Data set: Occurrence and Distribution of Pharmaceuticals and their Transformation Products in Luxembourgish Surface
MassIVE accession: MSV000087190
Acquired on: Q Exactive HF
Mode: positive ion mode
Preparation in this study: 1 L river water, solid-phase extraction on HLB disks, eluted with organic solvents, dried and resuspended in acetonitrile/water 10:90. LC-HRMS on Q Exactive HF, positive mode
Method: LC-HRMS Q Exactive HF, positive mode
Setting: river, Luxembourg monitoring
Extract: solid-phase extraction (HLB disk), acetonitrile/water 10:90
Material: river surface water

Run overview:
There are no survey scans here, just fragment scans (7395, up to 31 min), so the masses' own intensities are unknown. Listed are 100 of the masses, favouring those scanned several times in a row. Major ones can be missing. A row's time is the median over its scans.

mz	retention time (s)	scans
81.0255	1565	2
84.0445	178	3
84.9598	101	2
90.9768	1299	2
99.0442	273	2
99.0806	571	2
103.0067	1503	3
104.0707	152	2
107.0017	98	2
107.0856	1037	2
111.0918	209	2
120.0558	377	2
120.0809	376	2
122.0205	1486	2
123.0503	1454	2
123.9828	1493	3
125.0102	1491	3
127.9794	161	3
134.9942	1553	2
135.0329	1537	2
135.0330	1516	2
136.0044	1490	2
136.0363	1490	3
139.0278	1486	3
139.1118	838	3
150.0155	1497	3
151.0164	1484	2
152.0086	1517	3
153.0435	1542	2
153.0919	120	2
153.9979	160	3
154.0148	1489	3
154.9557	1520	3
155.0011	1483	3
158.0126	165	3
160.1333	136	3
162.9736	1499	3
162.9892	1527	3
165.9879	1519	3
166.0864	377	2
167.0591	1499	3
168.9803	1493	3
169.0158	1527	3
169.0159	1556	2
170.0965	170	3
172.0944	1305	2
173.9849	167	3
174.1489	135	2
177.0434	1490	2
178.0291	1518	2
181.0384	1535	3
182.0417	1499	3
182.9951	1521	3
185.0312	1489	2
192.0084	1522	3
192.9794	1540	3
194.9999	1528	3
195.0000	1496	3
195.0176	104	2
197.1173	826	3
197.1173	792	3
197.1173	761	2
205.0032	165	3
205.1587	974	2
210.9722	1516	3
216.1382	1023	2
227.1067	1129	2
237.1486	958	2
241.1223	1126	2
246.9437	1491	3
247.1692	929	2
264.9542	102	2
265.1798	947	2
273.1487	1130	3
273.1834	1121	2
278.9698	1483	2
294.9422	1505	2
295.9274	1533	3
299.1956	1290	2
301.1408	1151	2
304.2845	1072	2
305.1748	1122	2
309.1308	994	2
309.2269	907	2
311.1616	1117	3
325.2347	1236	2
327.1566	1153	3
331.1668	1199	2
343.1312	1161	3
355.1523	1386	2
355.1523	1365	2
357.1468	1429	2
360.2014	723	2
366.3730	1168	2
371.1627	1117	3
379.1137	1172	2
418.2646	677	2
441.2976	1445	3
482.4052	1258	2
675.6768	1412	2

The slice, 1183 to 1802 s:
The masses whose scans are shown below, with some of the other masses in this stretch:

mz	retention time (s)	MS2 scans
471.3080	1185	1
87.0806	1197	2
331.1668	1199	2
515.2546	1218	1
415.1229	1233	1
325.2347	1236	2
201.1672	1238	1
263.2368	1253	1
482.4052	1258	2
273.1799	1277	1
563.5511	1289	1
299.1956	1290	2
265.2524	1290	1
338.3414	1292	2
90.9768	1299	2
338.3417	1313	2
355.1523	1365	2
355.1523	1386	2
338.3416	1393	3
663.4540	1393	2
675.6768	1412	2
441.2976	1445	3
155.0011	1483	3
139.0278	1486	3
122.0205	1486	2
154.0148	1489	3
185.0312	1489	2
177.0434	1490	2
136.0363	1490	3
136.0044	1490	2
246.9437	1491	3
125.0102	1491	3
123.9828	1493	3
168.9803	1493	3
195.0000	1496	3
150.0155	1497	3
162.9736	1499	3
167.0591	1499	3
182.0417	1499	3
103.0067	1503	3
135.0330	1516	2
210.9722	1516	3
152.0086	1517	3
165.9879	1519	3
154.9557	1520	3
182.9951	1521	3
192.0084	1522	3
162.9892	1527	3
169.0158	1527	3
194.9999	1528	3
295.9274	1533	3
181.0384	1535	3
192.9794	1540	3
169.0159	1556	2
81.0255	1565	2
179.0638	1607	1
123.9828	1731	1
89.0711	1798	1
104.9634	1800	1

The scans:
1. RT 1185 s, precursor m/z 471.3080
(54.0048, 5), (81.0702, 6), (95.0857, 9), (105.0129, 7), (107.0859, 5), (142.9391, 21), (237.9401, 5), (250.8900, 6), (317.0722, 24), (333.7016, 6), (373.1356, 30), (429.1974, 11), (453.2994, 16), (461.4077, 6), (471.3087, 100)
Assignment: Mass differences fit H2O to 453.2994. Fragments with one fitting formula: 107.0859 C8H11+, 95.0857 C7H11+, 81.0702 C6H9+. Formula: undetermined. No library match.

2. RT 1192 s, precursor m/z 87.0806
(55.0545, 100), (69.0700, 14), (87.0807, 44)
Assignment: Likely formula C5H10O ([M+H]+, ion C5H11O+). Estimated probability 1.00. Class: Organooxygen compounds.
Fragment ions: 87.0807 = precursor | 69.0700 = C5H9+ | 55.0545 = C4H7+
Candidates for C5H10O [M+H]+, with the chance of each: Pentanal, CCCCC=O, p=6% | 2-Pentanone, CCCC(C)=O, p=5% | Isovaleraldehyde, CC(C)CC=O, p=5% | not listed, p=84%

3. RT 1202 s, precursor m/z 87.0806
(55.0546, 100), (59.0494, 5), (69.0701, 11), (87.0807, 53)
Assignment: Likely formula C5H10O ([M+H]+, ion C5H11O+). Estimated probability 1.00. Class: Organooxygen compounds.
Fragment ions: 87.0807 = precursor | 69.0701 = C5H9+ | 59.0494 = C3H7O+ | 55.0546 = C4H7+
Candidates for C5H10O [M+H]+, with the chance of each: Pentanal, CCCCC=O, p=6% | 2-Pentanone, CCCC(C)=O, p=5% | Isovaleraldehyde, CC(C)CC=O, p=5% | not listed, p=84%

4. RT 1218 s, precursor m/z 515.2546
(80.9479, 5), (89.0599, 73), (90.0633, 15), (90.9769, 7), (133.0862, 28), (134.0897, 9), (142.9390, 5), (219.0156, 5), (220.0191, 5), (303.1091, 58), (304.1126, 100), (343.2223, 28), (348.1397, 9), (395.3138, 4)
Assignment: Fragments with one fitting formula: 133.0862 C6H13O3+, 89.0599 C4H9O2+. Formula: undetermined. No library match.

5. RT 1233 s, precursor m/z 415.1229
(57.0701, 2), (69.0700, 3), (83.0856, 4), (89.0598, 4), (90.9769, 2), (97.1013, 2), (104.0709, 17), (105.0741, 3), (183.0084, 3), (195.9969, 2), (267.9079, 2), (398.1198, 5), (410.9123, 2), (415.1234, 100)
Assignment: Ion C20H20FN4O3S+; neutral C20H19FN4O3S, RDBE 13; structure open.
Fragment ions: 415.1234 = precursor | 398.1198 = C20H19FN4O2S+• | 104.0709 = C4H10NO2+ | 97.1013 = C7H13+ | 83.0856 = C6H11+ | 69.0700 = C5H9+ | 57.0701 = C4H9+

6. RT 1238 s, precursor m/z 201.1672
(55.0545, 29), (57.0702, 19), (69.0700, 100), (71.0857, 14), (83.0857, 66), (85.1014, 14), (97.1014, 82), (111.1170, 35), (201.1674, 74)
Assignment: Likely formula C12H24S ([M+H]+, ion C12H25S+). Estimated probability 0.70.
Fragment ions: 201.1674 = precursor | 111.1170 = C8H15+ | 97.1014 = C7H13+ | 85.1014 = C6H13+ | 83.0857 = C6H11+ | 71.0857 = C5H11+ | 69.0700 = C5H9+ | 57.0702 = C4H9+ | 55.0545 = C4H7+
Candidates for C12H24S [M+H]+, with the chance of each: dodec-3-ene-1-thiol, CCCCCCCCC=CCCS, p=13% | not listed, p=87%

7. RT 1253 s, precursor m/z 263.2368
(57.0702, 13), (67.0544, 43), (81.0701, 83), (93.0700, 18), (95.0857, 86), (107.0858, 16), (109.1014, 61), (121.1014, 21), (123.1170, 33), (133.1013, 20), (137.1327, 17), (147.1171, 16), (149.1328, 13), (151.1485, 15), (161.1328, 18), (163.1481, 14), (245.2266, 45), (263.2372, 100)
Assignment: Composition C18H31O+; not identified further. Estimated probability 1.00. Class: Fatty Acyls.
Fragment ions: 263.2372 = precursor | 245.2266 = C18H29+ | 163.1481 = C12H19+ | 161.1328 = C12H17+ | 151.1485 = C11H19+ | 149.1328 = C11H17+ | 147.1171 = C11H15+ | 137.1327 = C10H17+ | 133.1013 = C10H13+ | 123.1170 = C9H15+ | 121.1014 = C9H13+ | 109.1014 = C8H13+ | 107.0858 = C8H11+ | 95.0857 = C7H11+ | 93.0700 = C7H9+ | 81.0701 = C6H9+ | 67.0544 = C5H7+ | 57.0702 = C4H9+

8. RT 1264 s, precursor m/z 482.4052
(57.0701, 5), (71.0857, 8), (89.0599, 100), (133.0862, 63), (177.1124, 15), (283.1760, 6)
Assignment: Likely formula C25H52O7 ([M+NH4]+, ion C25H56NO7+). Estimated probability 0.96. Class: Organooxygen compounds.
Fragment ions: 283.1760 = C12H27O7+ | 71.0857 = C5H11+ | 57.0701 = C4H9+

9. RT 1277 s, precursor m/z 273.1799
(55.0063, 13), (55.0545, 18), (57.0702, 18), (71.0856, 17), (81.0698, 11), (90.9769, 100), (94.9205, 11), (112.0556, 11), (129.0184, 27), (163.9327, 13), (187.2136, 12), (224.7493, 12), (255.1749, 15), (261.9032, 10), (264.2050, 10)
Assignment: Fragments with one fitting formula: 81.0698 C6H9+, 71.0856 C5H11+, 57.0702 C4H9+, 55.0545 C4H7+. Formula: undetermined. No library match.

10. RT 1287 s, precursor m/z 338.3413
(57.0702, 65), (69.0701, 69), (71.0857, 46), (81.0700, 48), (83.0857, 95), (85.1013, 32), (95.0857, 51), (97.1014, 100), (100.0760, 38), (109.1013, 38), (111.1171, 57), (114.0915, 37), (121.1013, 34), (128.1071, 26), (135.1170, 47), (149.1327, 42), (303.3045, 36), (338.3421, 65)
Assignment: C22H43NO, seen as [M+H]+: FA 22:1 amide. (fatty acid amide).
Fragment ions: 338.3421 = precursor | 303.3045 = C22H39+ | 149.1327 = C11H17+ | 135.1170 = C10H15+ | 128.1071 = C7H14NO+ | 121.1013 = C9H13+ | 114.0915 = C6H12NO+ | 111.1171 = C8H15+ | 109.1013 = C8H13+ | 100.0760 = C5H10NO+ | 97.1014 = C7H13+ | 95.0857 = C7H11+ | 85.1013 = C6H13+ | 83.0857 = C6H11+ | 81.0700 = C6H9+ | 71.0857 = C5H11+ | 69.0701 = C5H9+ | 57.0702 = C4H9+

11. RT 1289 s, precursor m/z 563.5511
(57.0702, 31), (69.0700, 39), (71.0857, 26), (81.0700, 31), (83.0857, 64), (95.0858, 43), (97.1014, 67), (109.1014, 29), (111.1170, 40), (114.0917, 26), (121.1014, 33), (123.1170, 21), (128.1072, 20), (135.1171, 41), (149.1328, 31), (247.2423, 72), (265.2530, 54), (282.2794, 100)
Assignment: Composition C36H71N2O2+; not identified further. Estimated probability 1.00. Class: Fatty Acyls.
Fragment ions: 282.2794 = C18H36NO+ | 265.2530 = C18H33O+ | 247.2423 = C18H31+ | 149.1328 = C11H17+ | 135.1171 = C10H15+ | 128.1072 = C7H14NO+ | 123.1170 = C9H15+ | 121.1014 = C9H13+ | 114.0917 = C6H12NO+ | 111.1170 = C8H15+ | 109.1014 = C8H13+ | 97.1014 = C7H13+ | 95.0858 = C7H11+ | 83.0857 = C6H11+ | 81.0700 = C6H9+ | 71.0857 = C5H11+ | 69.0700 = C5H9+ | 57.0702 = C4H9+

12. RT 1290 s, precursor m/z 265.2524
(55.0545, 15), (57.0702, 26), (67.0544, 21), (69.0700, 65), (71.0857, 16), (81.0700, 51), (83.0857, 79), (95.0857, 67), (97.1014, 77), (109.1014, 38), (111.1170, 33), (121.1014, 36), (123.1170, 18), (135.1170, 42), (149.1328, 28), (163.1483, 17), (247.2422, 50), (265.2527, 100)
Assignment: Composition C18H33O+; not identified further. Estimated probability 1.00. Class: Fatty Acyls.
Fragment ions: 265.2527 = precursor | 247.2422 = C18H31+ | 163.1483 = C12H19+ | 149.1328 = C11H17+ | 135.1170 = C10H15+ | 123.1170 = C9H15+ | 121.1014 = C9H13+ | 111.1170 = C8H15+ | 109.1014 = C8H13+ | 97.1014 = C7H13+ | 95.0857 = C7H11+ | 83.0857 = C6H11+ | 81.0700 = C6H9+ | 71.0857 = C5H11+ | 69.0700 = C5H9+ | 67.0544 = C5H7+ | 57.0702 = C4H9+ | 55.0545 = C4H7+

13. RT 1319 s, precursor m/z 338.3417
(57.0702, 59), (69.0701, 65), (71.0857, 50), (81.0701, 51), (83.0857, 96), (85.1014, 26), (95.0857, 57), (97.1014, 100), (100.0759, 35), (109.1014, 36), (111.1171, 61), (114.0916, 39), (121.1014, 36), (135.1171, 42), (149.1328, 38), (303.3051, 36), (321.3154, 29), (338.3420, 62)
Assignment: Lipid FA 22:1 amide (C22H43NO, [M+H]+), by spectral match. Double-bond position and branching are not determined. Class: fatty acid amide.
Fragment ions: 338.3420 = precursor | 321.3154 = C22H41O+ | 303.3051 = C22H39+ | 149.1328 = C11H17+ | 135.1171 = C10H15+ | 121.1014 = C9H13+ | 114.0916 = C6H12NO+ | 111.1171 = C8H15+ | 109.1014 = C8H13+ | 100.0759 = C5H10NO+ | 97.1014 = C7H13+ | 95.0857 = C7H11+ | 85.1014 = C6H13+ | 83.0857 = C6H11+ | 81.0701 = C6H9+ | 71.0857 = C5H11+ | 69.0701 = C5H9+ | 57.0702 = C4H9+

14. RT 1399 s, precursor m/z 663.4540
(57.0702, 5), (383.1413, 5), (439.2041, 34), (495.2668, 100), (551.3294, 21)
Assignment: [M+H]+ of Tris(2,4-di-tert-butylphenyl)phosphate (C42H63O4P); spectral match. CC(C)(C)c1ccc(OP(=O)(Oc2ccc(C(C)(C)C)cc2C(C)(C)C)Oc2ccc(C(C)(C)C)cc2C(C)(C)C)c(C(C)(C)C)c1. (Organic phosphoric acids and derivatives).
Fragment ions: 551.3294 = C34H48O4P+ | 495.2668 = C30H40O4P+ | 439.2041 = C26H32O4P+ | 383.1413 = C22H24O4P+

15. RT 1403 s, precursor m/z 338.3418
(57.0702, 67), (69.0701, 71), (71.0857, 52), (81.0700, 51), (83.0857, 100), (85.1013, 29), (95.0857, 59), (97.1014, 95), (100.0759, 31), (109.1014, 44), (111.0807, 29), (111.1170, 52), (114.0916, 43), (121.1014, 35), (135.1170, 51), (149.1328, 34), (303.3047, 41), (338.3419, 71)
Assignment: Composition C22H44NO+; not identified further. Estimated probability 1.00. Class: Fatty Acyls. Possibly formed in the source.
Fragment ions: 338.3419 = precursor | 303.3047 = C22H39+ | 149.1328 = C11H17+ | 135.1170 = C10H15+ | 121.1014 = C9H13+ | 114.0916 = C6H12NO+ | 111.1170 = C8H15+ | 111.0807 = C7H11O+ | 109.1014 = C8H13+ | 100.0759 = C5H10NO+ | 97.1014 = C7H13+ | 95.0857 = C7H11+ | 85.1013 = C6H13+ | 83.0857 = C6H11+ | 81.0700 = C6H9+ | 71.0857 = C5H11+ | 69.0701 = C5H9+ | 57.0702 = C4H9+

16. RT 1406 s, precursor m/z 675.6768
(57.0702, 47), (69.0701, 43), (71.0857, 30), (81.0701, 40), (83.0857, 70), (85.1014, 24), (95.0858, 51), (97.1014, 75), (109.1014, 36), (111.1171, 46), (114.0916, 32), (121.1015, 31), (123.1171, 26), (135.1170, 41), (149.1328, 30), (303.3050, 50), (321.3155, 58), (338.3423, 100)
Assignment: Composition C44H87N2O2+; not identified further. Estimated probability 0.99. Class: Fatty Acyls.
Fragment ions: 338.3423 = C22H44NO+ | 321.3155 = C22H41O+ | 303.3050 = C22H39+ | 149.1328 = C11H17+ | 135.1170 = C10H15+ | 123.1171 = C9H15+ | 121.1015 = C9H13+ | 114.0916 = C6H12NO+ | 111.1171 = C8H15+ | 109.1014 = C8H13+ | 97.1014 = C7H13+ | 95.0858 = C7H11+ | 85.1014 = C6H13+ | 83.0857 = C6H11+ | 81.0701 = C6H9+ | 71.0857 = C5H11+ | 69.0701 = C5H9+ | 57.0702 = C4H9+

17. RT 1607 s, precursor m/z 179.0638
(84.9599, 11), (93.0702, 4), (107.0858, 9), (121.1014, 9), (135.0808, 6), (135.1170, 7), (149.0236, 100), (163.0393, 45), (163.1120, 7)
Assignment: Formula: undetermined. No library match.

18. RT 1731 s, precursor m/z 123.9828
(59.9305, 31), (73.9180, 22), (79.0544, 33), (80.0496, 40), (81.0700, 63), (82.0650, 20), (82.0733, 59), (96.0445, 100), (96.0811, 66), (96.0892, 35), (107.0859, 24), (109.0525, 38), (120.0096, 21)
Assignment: Formula: undetermined. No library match.

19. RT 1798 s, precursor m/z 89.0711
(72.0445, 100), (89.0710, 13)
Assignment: Ion formula probably C3H9N2O+. Possibly formed in the source. Estimated probability 0.82.
Fragment ions: 89.0710 = precursor | 72.0445 = C3H6NO+

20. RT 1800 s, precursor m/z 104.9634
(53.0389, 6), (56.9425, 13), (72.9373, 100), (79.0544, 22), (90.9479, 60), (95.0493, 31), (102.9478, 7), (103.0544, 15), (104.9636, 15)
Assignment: Probably not a sample metabolite as such: iron adduct ion, FeCH5O2+. Estimated probability 0.97.

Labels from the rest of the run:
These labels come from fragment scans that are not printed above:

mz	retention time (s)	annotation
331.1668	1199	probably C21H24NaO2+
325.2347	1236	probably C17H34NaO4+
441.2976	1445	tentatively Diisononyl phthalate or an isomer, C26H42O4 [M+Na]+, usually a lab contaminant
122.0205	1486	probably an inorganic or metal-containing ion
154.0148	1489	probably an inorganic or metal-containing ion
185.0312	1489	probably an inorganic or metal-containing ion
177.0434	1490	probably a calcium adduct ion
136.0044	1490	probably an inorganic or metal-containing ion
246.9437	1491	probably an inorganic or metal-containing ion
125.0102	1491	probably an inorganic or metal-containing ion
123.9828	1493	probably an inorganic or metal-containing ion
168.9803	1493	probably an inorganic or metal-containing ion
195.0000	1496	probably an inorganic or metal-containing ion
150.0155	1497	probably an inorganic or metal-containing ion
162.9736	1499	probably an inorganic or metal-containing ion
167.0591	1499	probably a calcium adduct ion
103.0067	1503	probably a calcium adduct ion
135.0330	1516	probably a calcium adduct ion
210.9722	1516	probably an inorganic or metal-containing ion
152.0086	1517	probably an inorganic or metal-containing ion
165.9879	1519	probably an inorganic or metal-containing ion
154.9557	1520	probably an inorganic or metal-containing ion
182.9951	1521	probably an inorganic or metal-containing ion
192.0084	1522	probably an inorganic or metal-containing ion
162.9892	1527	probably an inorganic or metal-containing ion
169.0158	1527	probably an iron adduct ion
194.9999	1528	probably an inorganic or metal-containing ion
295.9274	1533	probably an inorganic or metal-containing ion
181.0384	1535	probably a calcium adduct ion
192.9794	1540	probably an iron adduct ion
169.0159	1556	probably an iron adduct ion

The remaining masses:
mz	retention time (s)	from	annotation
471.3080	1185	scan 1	unknown
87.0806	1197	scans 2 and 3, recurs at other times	probably C5H10O [M+H]+ (perhaps background, or a peak's tail)
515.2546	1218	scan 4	unknown
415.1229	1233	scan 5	C20H20FN4O3S+
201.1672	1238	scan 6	probably C12H24S [M+H]+
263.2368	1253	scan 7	C18H31O+
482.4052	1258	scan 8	probably C25H52O7 [M+NH4]+
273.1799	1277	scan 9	unknown
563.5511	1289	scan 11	C36H71N2O2+
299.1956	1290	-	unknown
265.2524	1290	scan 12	C18H33O+
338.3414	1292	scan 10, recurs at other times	putatively FA 22:1 amide, C22H43NO [M+H]+, usually a lab contaminant (perhaps background, or a peak's tail)
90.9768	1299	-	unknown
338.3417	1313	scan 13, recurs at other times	putatively FA 22:1 amide, C22H43NO [M+H]+, usually a lab contaminant (perhaps background, or a peak's tail)
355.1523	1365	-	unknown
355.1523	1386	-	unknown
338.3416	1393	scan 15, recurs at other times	C22H44NO+ (perhaps background, or a peak's tail)
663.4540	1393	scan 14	putatively Tris(2,4-di-tert-butylphenyl)phosphate, C42H63O4P [M+H]+, usually a lab contaminant
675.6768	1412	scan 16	C44H87N2O2+
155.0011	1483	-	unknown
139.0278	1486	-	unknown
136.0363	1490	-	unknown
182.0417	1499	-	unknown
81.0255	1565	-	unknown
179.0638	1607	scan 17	unknown
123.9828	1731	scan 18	unknown
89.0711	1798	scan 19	tentatively C3H9N2O+
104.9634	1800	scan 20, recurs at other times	probably an iron adduct ion (perhaps background, or a peak's tail)